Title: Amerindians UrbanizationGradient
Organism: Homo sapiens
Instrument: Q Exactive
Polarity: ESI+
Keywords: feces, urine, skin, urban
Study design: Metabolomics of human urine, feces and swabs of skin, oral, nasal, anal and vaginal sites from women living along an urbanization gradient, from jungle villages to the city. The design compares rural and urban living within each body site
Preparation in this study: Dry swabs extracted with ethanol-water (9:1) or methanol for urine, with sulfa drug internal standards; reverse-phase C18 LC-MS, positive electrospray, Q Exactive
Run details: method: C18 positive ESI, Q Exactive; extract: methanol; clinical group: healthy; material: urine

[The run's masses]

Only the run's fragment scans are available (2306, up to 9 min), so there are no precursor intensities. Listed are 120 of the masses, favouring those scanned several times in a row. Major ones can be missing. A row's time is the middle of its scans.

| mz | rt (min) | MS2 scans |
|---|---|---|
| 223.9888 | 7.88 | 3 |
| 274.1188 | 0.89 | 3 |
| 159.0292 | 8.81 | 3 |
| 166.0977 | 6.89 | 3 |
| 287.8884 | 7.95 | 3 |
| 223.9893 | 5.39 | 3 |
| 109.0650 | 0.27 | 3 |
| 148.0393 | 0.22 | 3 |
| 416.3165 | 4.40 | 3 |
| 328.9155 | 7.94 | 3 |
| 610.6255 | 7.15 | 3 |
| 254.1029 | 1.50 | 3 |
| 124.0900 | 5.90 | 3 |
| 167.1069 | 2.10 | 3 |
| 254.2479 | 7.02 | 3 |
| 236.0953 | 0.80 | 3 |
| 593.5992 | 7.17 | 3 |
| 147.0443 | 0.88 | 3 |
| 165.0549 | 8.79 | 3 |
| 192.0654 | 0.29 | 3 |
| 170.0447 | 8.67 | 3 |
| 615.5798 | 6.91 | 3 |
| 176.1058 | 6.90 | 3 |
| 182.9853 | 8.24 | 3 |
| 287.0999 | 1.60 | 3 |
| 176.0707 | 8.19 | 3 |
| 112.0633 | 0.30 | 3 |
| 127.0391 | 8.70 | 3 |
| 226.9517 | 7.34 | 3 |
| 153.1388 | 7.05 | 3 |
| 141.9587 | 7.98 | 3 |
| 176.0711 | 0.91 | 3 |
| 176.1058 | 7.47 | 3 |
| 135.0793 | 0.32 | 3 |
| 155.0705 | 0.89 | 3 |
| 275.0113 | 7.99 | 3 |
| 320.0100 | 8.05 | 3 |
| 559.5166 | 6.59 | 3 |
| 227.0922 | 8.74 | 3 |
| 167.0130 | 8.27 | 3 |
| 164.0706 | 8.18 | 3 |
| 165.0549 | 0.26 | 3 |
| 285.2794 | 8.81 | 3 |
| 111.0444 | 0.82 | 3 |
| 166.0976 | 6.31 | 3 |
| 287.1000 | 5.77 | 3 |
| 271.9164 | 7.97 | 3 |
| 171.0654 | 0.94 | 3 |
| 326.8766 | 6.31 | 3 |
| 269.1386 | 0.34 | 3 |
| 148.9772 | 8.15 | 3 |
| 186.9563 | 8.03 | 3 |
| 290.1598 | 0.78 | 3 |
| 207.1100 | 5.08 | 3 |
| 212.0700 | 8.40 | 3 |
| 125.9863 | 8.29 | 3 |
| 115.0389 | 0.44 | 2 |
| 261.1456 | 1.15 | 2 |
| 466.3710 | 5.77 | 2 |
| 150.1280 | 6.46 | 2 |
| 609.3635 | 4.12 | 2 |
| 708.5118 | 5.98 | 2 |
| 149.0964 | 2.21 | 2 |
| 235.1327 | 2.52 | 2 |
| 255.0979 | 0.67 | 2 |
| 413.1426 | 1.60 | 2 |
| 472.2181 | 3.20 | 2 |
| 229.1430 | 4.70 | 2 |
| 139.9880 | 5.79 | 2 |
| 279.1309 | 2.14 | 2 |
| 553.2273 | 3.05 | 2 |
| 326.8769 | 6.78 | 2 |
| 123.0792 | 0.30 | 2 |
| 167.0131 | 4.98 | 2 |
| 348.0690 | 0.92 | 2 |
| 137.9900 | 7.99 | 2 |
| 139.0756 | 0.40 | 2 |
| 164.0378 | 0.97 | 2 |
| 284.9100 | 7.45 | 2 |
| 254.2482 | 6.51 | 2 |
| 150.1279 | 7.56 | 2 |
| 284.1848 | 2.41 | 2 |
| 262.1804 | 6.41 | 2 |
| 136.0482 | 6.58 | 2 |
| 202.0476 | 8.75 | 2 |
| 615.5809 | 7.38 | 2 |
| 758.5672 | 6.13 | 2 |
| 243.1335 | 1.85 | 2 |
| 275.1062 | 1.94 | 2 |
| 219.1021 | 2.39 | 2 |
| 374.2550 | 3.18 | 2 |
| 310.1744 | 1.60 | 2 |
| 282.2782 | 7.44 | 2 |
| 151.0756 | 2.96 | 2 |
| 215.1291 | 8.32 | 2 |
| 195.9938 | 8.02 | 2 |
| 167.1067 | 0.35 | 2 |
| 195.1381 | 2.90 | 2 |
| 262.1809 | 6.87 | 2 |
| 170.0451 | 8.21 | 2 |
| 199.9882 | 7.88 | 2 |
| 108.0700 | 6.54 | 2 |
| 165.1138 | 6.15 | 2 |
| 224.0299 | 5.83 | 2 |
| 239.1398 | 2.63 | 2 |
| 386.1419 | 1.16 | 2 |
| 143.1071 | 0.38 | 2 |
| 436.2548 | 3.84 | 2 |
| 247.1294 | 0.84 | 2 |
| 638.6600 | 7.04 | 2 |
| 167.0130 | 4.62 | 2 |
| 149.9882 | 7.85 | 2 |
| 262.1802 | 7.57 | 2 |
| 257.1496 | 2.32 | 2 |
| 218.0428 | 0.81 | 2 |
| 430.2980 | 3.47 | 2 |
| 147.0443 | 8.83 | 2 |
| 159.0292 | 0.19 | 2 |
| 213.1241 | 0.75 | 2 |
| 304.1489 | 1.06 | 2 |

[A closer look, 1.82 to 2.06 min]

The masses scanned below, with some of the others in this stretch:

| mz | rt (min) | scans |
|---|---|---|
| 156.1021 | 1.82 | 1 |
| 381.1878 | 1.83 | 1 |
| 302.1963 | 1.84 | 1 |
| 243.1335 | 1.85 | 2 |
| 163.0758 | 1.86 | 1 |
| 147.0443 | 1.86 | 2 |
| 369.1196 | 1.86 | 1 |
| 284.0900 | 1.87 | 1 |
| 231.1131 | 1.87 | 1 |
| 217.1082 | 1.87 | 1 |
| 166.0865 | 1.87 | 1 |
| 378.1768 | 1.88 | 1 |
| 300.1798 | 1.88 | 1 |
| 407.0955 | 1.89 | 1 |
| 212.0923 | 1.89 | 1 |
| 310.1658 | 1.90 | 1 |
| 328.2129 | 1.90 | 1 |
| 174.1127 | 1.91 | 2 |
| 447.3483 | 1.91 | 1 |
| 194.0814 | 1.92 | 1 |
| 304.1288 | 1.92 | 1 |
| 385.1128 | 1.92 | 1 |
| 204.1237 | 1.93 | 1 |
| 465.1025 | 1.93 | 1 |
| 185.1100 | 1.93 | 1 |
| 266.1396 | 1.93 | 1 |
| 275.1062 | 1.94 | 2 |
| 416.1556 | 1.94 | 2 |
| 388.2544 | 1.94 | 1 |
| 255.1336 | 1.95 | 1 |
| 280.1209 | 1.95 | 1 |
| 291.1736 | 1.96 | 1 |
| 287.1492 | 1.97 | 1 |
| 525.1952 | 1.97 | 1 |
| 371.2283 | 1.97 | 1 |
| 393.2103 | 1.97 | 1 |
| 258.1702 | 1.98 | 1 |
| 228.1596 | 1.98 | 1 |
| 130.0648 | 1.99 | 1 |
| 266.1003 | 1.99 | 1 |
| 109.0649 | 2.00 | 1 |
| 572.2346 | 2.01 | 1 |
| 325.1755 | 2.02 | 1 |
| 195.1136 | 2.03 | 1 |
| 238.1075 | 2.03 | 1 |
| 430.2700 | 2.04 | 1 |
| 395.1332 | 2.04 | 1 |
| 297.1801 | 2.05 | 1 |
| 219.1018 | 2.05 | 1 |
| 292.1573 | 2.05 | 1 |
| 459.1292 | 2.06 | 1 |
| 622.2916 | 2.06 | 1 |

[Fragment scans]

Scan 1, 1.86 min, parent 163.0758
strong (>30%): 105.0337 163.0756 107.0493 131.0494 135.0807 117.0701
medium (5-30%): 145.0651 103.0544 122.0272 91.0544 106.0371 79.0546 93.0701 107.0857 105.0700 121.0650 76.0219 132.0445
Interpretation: Ion formula C10H11O2+; adduct and structure open. May be an in-source fragment. Confidence 0.99.
Assigned peaks:
  79.0546: C6H7+ (C4H4O2 lost)
  91.0544: C7H7+ (C3H4O2 lost)
  93.0701: C7H9+ (C3H2O2 lost)
  103.0544: C8H7+ (C2H4O2 lost)
  105.0337: C7H5O+ (C3H6O lost)
  105.0700: C8H9+ (C2H2O2 lost)
  107.0493: C7H7O+ (C3H4O lost)
  107.0857: C8H11+ (C2O2 lost)
  117.0701: C9H9+ (CH2O2 lost)
  121.0650: C8H9O+ (C2H2O lost)
  131.0494: C9H7O+ (CH4O lost)
  135.0807: C9H11O+ (CO lost)
  145.0651: C10H9O+ (H2O lost)
  163.0756: precursor

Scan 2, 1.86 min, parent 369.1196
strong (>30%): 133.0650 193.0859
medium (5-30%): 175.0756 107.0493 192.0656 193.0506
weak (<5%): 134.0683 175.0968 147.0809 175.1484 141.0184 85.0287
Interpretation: Ion formula C17H21O9+; adduct and structure open. Confidence 1.00.
Assigned peaks:
  107.0493: C7H7O+
  133.0650: C9H9O+
  175.0756: C11H11O2+
  193.0506: C10H9O4+
  193.0859: C11H13O3+
Ranked candidates:
  5-(3'-hydroxyphenyl)-gamma-valerolactone-3'-O-glucuronide, O=C1CCC(Cc2cccc(OC3OC(C(=O)O)C(O)C(O)C3O)c2)O1 as [M+H]+: 0.14
  5-(4'-hydroxyphenyl)-gamma-valerolactone 4'-glucuronide, O=C1CCC(Cc2ccc(OC3OC(C(=O)O)C(O)C(O)C3O)cc2)O1 as [M+H]+: 0.08
  O=C(CCC(O)Cc1cccc(O)c1)OC1OC(C(=O)O)C(O)C(O)C1O as [M+H-H2O]+: 0.04
  not listed: 0.74

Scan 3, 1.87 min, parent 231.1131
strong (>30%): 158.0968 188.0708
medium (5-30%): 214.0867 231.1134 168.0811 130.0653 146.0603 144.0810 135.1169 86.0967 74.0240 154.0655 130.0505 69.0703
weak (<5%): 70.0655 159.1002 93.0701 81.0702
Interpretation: Neutral formula C13H14N2O2 ([M+H]+); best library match Tetrahydroharman-3-carboxylic acid, SMILES CC1NC(C(=O)O)Cc2c1[nH]c1ccccc21. Belongs to Alkaloids and derivatives / Harmala alkaloids.
Assigned peaks:
  74.0240: C2H4NO2+
  130.0653: C9H8N+ indolylmethyl (quinolinium)
  144.0810: C10H10N+ (C3H5NO2 lost)
  146.0603: C9H8NO+ (C4H7NO lost)
  154.0655: C11H8N+ (C2H7NO2 lost)
  158.0968: C11H12N+ (C2H3NO2 lost)
  168.0811: C12H10N+ (CH5NO2 lost)
  188.0708: C11H10NO2+ (C2H5N lost)
  214.0867: C13H12NO2+ (NH3 lost)
  231.1134: precursor

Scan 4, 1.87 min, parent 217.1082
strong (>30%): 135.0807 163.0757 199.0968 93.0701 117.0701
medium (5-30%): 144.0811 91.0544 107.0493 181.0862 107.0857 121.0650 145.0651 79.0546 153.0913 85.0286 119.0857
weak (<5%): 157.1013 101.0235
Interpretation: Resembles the [M+H]+ spectrum of Hydroxysebacic acid (O=C(O)CCCCCCC(O)CC(=O)O, m/z 219.1227); the precursor differs by -H2. Likely C10H16O5, observed as [M+H]+. The link is tentative.
Assigned peaks:
  79.0546: C6H7+
  91.0544: C7H7+
  93.0701: C7H9+
  101.0235: C4H5O3+
  107.0857: C8H11+
  117.0701: C9H9+
  119.0857: C9H11+
  121.0650: C8H9O+
  135.0807: C9H11O+
  145.0651: C10H9O+
  153.0913: C9H13O2+ (CH2O2 + H2O lost)
  163.0757: C10H11O2+ (3 H2O lost)
  181.0862: C10H13O3+ (2 H2O lost)
  199.0968: C10H15O4+ (H2O lost)

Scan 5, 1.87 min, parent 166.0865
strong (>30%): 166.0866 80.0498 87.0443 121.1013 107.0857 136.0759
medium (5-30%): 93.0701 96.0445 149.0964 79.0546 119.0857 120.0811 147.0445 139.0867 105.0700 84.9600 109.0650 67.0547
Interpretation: Ion formula C9H12NO2+; adduct and structure open. Confidence 1.00.
Assigned peaks:
  67.0547: C5H7+ (C4H5NO2 lost)
  79.0546: C6H7+ (C3H5NO2 lost)
  80.0498: C5H6N+ (C4H6O2 lost)
  87.0443: C4H7O2+ (C5H5N lost)
  93.0701: C7H9+ (C2H3NO2 lost)
  96.0445: C5H6NO+ (C4H6O lost)
  105.0700: C8H9+ (CH3NO2 lost)
  107.0857: C8H11+ (CHNO2 lost)
  109.0650: C7H9O+ (C2H3NO lost)
  120.0811: C8H10N+ (CH2O2 lost)
  136.0759: C8H10NO+ (CH2O lost)
  166.0866: precursor

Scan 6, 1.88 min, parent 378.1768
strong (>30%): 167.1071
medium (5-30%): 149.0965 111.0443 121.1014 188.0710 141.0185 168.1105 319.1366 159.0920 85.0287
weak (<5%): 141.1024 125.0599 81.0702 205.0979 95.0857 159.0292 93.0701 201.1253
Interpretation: Ion C16H28NO9+, likely [M+NH4]+ of C16H24O9; structure open. Confidence 0.97.
Assigned peaks:
  81.0702: C6H9+
  85.0287: C4H5O2+
  111.0443: C6H7O2+
  121.1014: C9H13+
  125.0599: C7H9O2+
  141.0185: C6H5O4+
  149.0965: C10H13O+
  167.1071: C10H15O2+
  188.0710: C11H10NO2+

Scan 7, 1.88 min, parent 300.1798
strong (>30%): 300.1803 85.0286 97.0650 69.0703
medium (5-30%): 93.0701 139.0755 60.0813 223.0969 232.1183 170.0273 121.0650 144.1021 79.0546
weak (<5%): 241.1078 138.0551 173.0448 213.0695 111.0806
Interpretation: Level 3: CAR 8:2;O | C15H25NO5 | [M+H]+.
Assigned peaks:
  60.0813: C3H10N+
  69.0703: C5H9+
  79.0546: C6H7+
  85.0286: C4H5O2+
  93.0701: C7H9+
  97.0650: C6H9O+
  121.0650: C8H9O+
  138.0551: C7H8NO2+
  139.0755: C8H11O2+
  144.1021: C7H14NO2+
  173.0448: C7H9O5+
  223.0969: C12H15O4+
  232.1183: C10H18NO5+ (C5H8 lost)
  241.1078: C12H17O5+ (C3H9N lost)
  300.1803: precursor

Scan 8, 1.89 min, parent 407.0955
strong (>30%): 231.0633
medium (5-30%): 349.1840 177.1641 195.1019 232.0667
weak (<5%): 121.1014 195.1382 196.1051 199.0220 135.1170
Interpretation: Ion C17H20NaO10+, likely [M+Na]+ of C17H20O10; structure open. Confidence 0.97.
Assigned peaks:
  195.1019: C11H15O3+
  231.0633: C11H12NaO4+

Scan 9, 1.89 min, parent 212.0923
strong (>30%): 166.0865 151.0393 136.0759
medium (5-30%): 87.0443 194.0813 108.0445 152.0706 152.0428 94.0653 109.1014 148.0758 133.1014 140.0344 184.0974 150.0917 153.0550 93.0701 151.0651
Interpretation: Ion C10H14NO4+, likely [M+H]+ of C10H13NO4; structure open. Confidence 0.77.
Assigned peaks:
  87.0443: C4H7O2+
  93.0701: C7H9+
  94.0653: C6H8N+
  108.0445: C6H6NO+
  109.1014: C8H13+
  136.0759: C8H10NO+ (C2H4O3 lost)
  140.0344: C6H6NO3+ (C4H8O lost)
  148.0758: C9H10NO+ (CH2O2 + H2O lost)
  150.0917: C9H12NO+ (CH2O3 lost)
  151.0393: C8H7O3+ (C2H7NO lost)
  152.0706: C8H10NO2+ (C2H4O2 lost)
  153.0550: C8H9O3+ (C2H5NO lost)
  166.0865: C9H12NO2+ (CH2O2 lost)
  184.0974: C9H14NO3+ (CO lost)
  194.0813: C10H12NO3+ (H2O lost)

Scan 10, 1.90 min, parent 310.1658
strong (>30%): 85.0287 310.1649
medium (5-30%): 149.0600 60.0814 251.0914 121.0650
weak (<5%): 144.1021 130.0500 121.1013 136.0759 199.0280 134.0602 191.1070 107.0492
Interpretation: Ion formula C16H24NO5+; adduct and structure open. Confidence 0.94. Likely class: Fatty Acyls.
Assigned peaks:
  60.0814: C3H10N+
  85.0287: C4H5O2+
  121.0650: C8H9O+
  149.0600: C9H9O2+
  251.0914: C13H15O5+ (C3H9N lost)
  310.1649: precursor

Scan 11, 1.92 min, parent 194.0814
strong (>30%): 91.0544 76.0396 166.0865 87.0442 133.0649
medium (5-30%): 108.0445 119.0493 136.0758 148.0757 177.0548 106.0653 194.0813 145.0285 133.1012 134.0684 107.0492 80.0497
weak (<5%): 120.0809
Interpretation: Appears at about the same time as scan 9, and the two masses fit one molecule, C10H13NO4, as [M+H]+ there and [M+H-H2O]+ here. That would make the ion C10H12NO3+.
Assigned peaks:
  76.0396: C2H6NO2+
  80.0497: C5H6N+
  87.0442: C4H7O2+
  91.0544: C7H7+
  106.0653: C7H8N+ (C3H4O3 lost)
  107.0492: C7H7O+ (C3H5NO2 lost)
  108.0445: C6H6NO+ (C4H6O2 lost)
  119.0493: C8H7O+ (C2H5NO2 lost)
  120.0809: C8H10N+ (C2H2O3 lost)
  133.0649: C9H9O+ (CH3NO2 lost)
  136.0758: C8H10NO+ (C2H2O2 lost)
  145.0285: C9H5O2+
  148.0757: C9H10NO+ (CH2O2 lost)
  166.0865: C9H12NO2+ (CO lost)
  177.0548: C10H9O3+ (NH3 lost)
  194.0813: precursor

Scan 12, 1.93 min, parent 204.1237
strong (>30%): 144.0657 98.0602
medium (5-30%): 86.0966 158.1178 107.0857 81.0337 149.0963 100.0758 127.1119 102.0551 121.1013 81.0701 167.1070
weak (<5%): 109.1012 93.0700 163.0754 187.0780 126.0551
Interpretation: Ion formula C9H18NO4+; adduct and structure open. Confidence 0.96. Likely class: Carboxylic acids and derivatives.
Assigned peaks:
  81.0337: C5H5O+
  81.0701: C6H9+
  86.0966: C5H12N+
  93.0700: C7H9+
  98.0602: C5H8NO+
  100.0758: C5H10NO+
  102.0551: C4H8NO2+
  107.0857: C8H11+
  109.1012: C8H13+ (CH5NO4 lost)
  127.1119: C8H15O+ (CH3NO3 lost)
  144.0657: C6H10NO3+ (C3H8O lost)
  158.1178: C8H16NO2+ (CH2O2 lost)

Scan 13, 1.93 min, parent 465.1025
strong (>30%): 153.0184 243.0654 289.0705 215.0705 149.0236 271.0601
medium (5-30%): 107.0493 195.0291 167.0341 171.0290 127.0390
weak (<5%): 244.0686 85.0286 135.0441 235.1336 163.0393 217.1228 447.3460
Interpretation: Ion formula C21H21O12+; adduct and structure open. Confidence 1.00.
Assigned peaks:
  85.0286: C4H5O2+
  107.0493: C7H7O+
  127.0390: C6H7O3+
  149.0236: C8H5O3+
  153.0184: C7H5O4+
  167.0341: C8H7O4+
  171.0290: C7H7O5+
  195.0291: C9H7O5+
  215.0705: C13H11O3+
  243.0654: C14H11O4+
  271.0601: C15H11O5+
  289.0705: C15H13O6+

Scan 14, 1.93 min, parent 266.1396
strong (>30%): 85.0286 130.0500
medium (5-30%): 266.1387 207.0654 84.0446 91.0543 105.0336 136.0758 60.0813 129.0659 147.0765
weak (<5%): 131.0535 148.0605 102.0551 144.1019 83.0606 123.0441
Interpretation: Level 3: C14H20NO4 | [M]+ | Benzoyl-carnitine or isomer | C[N+](C)(C)CC(CC(=O)O)OC(=O)c1ccccc1. Belongs to Benzenoids > Benzene and substituted derivatives.
Assigned peaks:
  60.0813: C3H10N+
  85.0286: C4H5O2+
  105.0336: C7H5O+
  123.0441: C7H7O2+
  144.1019: C7H14NO2+
  207.0654: C11H11O4+ (C3H9N lost)
  266.1387: precursor

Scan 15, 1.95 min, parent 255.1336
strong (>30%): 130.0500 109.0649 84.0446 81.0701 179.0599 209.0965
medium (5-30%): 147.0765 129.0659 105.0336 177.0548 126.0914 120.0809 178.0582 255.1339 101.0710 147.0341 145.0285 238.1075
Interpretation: Ion C12H19N2O4+, likely [M+H]+ of C12H18N2O4; structure open. Confidence 0.97. Likely class: Carboxylic acids and derivatives.
Assigned peaks:
  81.0701: C6H9+
  84.0446: C4H6NO+
  101.0710: C4H9N2O+
  105.0336: C7H5O+
  109.0649: C7H9O+
  120.0809: C8H10N+
  126.0914: C7H12NO+
  129.0659: C5H9N2O2+
  130.0500: C5H8NO3+
  145.0285: C9H5O2+
  147.0765: C5H11N2O3+
  177.0548: C10H9O3+
  238.1075: C12H16NO4+ (NH3 lost)
  255.1339: precursor
Ranked candidates for C12H18N2O4 [M+H]+:
  CCC=CC=CC(=O)NC(CCC(N)=O)C(=O)O (in silico): 0.15
  not listed: 0.85

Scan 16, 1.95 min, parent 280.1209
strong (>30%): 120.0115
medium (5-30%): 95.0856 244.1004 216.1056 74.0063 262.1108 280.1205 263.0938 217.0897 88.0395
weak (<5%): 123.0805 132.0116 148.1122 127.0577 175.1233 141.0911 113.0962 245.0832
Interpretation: Ion C11H22NO5S+, likely [M+H]+ of C11H21NO5S; structure open. Confidence 0.99. Likely class: Carboxylic acids and derivatives.
Assigned peaks:
  74.0063: C2H4NS+
  88.0395: C3H6NO2+
  95.0856: C7H11+
  120.0115: C3H6NO2S+
  123.0805: C8H11O+
  127.0577: C7H11S+
  132.0116: C4H6NO2S+
  148.1122: C10H14N+
  216.1056: C10H18NO2S+ (CH2O2 + H2O lost)
  217.0897: C10H17O3S+ (CH5NO2 lost)
  244.1004: C11H18NO3S+ (2 H2O lost)
  262.1108: C11H20NO4S+ (H2O lost)
  280.1205: precursor
Ranked candidates for C11H21NO5S [M+H]+:
  CCCCCC(O)C(SCC(N)C(=O)O)C(=O)O (in silico): 0.15
  not listed: 0.85

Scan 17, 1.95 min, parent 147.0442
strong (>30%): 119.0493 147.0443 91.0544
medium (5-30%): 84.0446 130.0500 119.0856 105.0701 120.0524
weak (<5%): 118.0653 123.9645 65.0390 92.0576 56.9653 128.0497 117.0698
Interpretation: Ion formula C9H7O2+; adduct and structure open. May be an in-source fragment. Confidence 1.00.
Assigned peaks:
  91.0544: C7H7+ (C2O2 lost)
  119.0493: C8H7O+ (CO lost)
  147.0443: precursor

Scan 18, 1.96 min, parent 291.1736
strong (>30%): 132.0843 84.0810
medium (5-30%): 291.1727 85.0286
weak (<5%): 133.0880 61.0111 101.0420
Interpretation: Level 3: related to the [M+H]+ ion of Met-Leu, CSCCC(N)C(=O)NC(CC(C)C)C(=O)O, with +C2H4 (+28.0313 Da). Formula C13H26N2O3S, [M+H]+. The link is tentative.
Assigned peaks:
  61.0111: C2H5S+
  84.0810: C5H10N+
  132.0843: C6H14NS+
  291.1727: precursor

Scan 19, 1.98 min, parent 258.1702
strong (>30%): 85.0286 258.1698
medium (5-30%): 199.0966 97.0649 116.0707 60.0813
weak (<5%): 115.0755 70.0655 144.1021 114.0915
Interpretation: CAR 6:1, C13H23NO4, [M+H]+; acylcarnitine by its class-specific fragments.
Assigned peaks:
  60.0813: C3H10N+
  85.0286: C4H5O2+
  97.0649: C6H9O+
  115.0755: C6H11O2+
  116.0707: C5H10NO2+
  199.0966: C10H15O4+ (C3H9N lost)
  258.1698: precursor

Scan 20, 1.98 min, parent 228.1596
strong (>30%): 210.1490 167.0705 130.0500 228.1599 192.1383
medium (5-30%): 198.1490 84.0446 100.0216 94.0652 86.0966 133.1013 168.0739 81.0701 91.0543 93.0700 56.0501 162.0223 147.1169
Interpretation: Ion formula C12H22NO3+; adduct and structure open. Confidence 1.00.
Assigned peaks:
  56.0501: C3H6N+
  81.0701: C6H9+
  84.0446: C4H6NO+
  86.0966: C5H12N+
  91.0543: C7H7+
  93.0700: C7H9+
  94.0652: C6H8N+
  130.0500: C5H8NO3+ (C7H14 lost)
  133.1013: C10H13+
  147.1169: C11H15+
  192.1383: C12H18NO+ (2 H2O lost)
  198.1490: C11H20NO2+ (CH2O lost)
  210.1490: C12H20NO2+ (H2O lost)
  228.1599: precursor

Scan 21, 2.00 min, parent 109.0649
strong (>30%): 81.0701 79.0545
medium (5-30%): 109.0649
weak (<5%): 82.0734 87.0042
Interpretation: Ion formula C7H9O+; adduct and structure open. Confidence 1.00.
Assigned peaks:
  79.0545: C6H7+ (CH2O lost)
  81.0701: C6H9+ (CO lost)
  109.0649: precursor

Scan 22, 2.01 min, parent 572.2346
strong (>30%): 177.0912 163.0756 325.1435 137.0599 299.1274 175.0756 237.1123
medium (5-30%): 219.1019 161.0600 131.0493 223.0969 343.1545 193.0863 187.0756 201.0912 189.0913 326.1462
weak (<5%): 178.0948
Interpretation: Ion C26H38NO13+, likely [M+NH4]+ of C26H34O13; structure open. Confidence 0.99.
Assigned peaks:
  131.0493: C9H7O+
  137.0599: C8H9O2+
  161.0600: C10H9O2+
  163.0756: C10H11O2+
  175.0756: C11H11O2+
  177.0912: C11H13O2+
  187.0756: C12H11O2+
  189.0913: C12H13O2+
  193.0863: C11H13O3+
  201.0912: C13H13O2+
  219.1019: C13H15O3+
  223.0969: C12H15O4+
  237.1123: C13H17O4+
  299.1274: C18H19O4+
  343.1545: C20H23O5+

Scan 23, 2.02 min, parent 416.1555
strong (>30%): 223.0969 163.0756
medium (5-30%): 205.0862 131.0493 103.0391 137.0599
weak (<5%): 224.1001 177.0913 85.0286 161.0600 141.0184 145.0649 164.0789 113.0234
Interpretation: Ion C18H26NO10+, likely [M+NH4]+ of C18H22O10; structure open. Confidence 0.99. Likely class: Organooxygen compounds.
Assigned peaks:
  103.0391: C4H7O3+
  131.0493: C9H7O+
  137.0599: C8H9O2+
  163.0756: C10H11O2+
  205.0862: C12H13O3+
  223.0969: C12H15O4+
Ranked candidates for C18H22O10 [M+NH4]+:
  COc1cc(CC2CCC(=O)O2)ccc1OC1OC(C(=O)O)C(O)C(O)C1O: 0.25
  COc1ccc(CC2CCC(=O)O2)cc1OC1OC(C(=O)O)C(O)C(O)C1O: 0.07
  not listed: 0.68

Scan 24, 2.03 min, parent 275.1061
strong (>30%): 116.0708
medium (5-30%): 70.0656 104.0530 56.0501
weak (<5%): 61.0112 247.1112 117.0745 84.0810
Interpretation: Ion C11H19N2O4S+, likely [M+H]+ of C11H18N2O4S; structure open. Confidence 1.00. Likely class: Carboxylic acids and derivatives.
Assigned peaks:
  56.0501: C3H6N+
  70.0656: C4H8N+
  104.0530: C4H10NS+
  116.0708: C5H10NO2+
Ranked candidates for C11H18N2O4S [M+H]+:
  CSCCC(NC=O)C(=O)N1CCCC1C(=O)O (in silico): 0.23
  not listed: 0.77

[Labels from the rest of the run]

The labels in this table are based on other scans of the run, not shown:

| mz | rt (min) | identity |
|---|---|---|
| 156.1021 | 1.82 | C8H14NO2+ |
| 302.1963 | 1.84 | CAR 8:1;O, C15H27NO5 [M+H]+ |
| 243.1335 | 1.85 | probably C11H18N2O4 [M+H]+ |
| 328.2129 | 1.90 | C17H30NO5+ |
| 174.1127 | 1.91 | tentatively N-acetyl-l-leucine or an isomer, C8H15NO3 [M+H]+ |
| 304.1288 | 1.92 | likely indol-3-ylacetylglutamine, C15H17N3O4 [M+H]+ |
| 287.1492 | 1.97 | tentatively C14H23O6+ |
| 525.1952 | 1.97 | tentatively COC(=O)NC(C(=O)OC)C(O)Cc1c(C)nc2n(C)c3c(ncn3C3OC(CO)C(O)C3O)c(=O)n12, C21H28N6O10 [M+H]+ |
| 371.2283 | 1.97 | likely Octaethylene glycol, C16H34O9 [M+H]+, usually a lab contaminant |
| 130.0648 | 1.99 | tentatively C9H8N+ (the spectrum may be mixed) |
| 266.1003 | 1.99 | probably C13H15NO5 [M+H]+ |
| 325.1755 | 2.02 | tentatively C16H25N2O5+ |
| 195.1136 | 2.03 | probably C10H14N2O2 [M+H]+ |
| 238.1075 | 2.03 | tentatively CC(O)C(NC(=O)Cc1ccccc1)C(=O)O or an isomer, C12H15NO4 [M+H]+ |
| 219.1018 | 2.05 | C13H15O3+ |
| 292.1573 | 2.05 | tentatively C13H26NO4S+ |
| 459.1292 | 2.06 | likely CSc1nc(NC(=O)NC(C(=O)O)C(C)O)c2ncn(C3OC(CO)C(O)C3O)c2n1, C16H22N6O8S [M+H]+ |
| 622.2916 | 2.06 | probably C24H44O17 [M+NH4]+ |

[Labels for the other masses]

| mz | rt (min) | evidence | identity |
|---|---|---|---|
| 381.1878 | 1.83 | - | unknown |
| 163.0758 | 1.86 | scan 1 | C10H11O2+ |
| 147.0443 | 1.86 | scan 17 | C9H7O2+ |
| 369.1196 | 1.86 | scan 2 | C17H21O9+ |
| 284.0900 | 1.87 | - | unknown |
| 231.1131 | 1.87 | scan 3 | putatively Tetrahydroharman-3-carboxylic acid, C13H14N2O2 [M+H]+ |
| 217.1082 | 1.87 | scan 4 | probably C10H16O5 [M+H]+ |
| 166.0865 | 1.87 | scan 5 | C9H12NO2+ |
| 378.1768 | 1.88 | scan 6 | probably C16H24O9 [M+NH4]+ |
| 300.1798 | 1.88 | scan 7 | CAR 8:2;O, C15H25NO5 [M+H]+ |
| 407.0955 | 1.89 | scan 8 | probably C17H20O10 [M+Na]+ |
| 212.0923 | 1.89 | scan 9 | probably C10H13NO4 [M+H]+ |
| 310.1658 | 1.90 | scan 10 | C16H24NO5+ |
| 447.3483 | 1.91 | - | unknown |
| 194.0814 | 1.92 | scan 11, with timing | probably [M+H-H2O]+ of the molecule that gives 212.0923 (C10H13NO4) |
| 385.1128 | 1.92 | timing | probably [M+H]+ of the molecule that gives 407.0955 (C17H20O10) |
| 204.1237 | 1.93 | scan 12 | C9H18NO4+ |
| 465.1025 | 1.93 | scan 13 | C21H21O12+ |
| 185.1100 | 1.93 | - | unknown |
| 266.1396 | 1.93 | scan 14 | tentatively Benzoyl-carnitine or an isomer, C14H20NO4 [M]+ |
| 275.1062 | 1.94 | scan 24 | probably C11H18N2O4S [M+H]+ |
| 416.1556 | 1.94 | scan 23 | probably C18H22O10 [M+NH4]+ |
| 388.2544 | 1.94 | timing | probably [M+NH4]+ of the molecule that gives 371.2283 (likely Octaethylene glycol), usually a lab contaminant |
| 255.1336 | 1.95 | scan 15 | probably C12H18N2O4 [M+H]+ |
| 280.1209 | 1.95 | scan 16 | probably C11H21NO5S [M+H]+ |
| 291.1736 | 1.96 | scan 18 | probably C13H26N2O3S [M+H]+ |
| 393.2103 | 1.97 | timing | probably [M+Na]+ of the molecule that gives 371.2283 (likely Octaethylene glycol), usually a lab contaminant |
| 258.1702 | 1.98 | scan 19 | CAR 6:1, C13H23NO4 [M+H]+ |
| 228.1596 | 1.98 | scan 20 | C12H22NO3+ |
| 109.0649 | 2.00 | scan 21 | C7H9O+ |
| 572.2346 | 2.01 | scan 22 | probably C26H34O13 [M+NH4]+ |
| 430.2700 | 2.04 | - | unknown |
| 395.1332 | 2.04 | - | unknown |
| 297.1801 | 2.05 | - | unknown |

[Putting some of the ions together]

- At 1.89 min, 2 masses probably come from one molecule, C17H20O10: 407.0955 [M+Na]+ and 385.1128 [M+H]+.
- At 1.89 min, 2 masses probably come from one molecule, C10H13NO4: 212.0923 [M+H]+ and 194.0814 [M+H-H2O]+.
- At 1.97 min, 3 masses probably come from one molecule, likely Octaethylene glycol (C16H34O9), usually a lab contaminant: 371.2283 [M+H]+, 393.2103 [M+Na]+ and 388.2544 [M+NH4]+.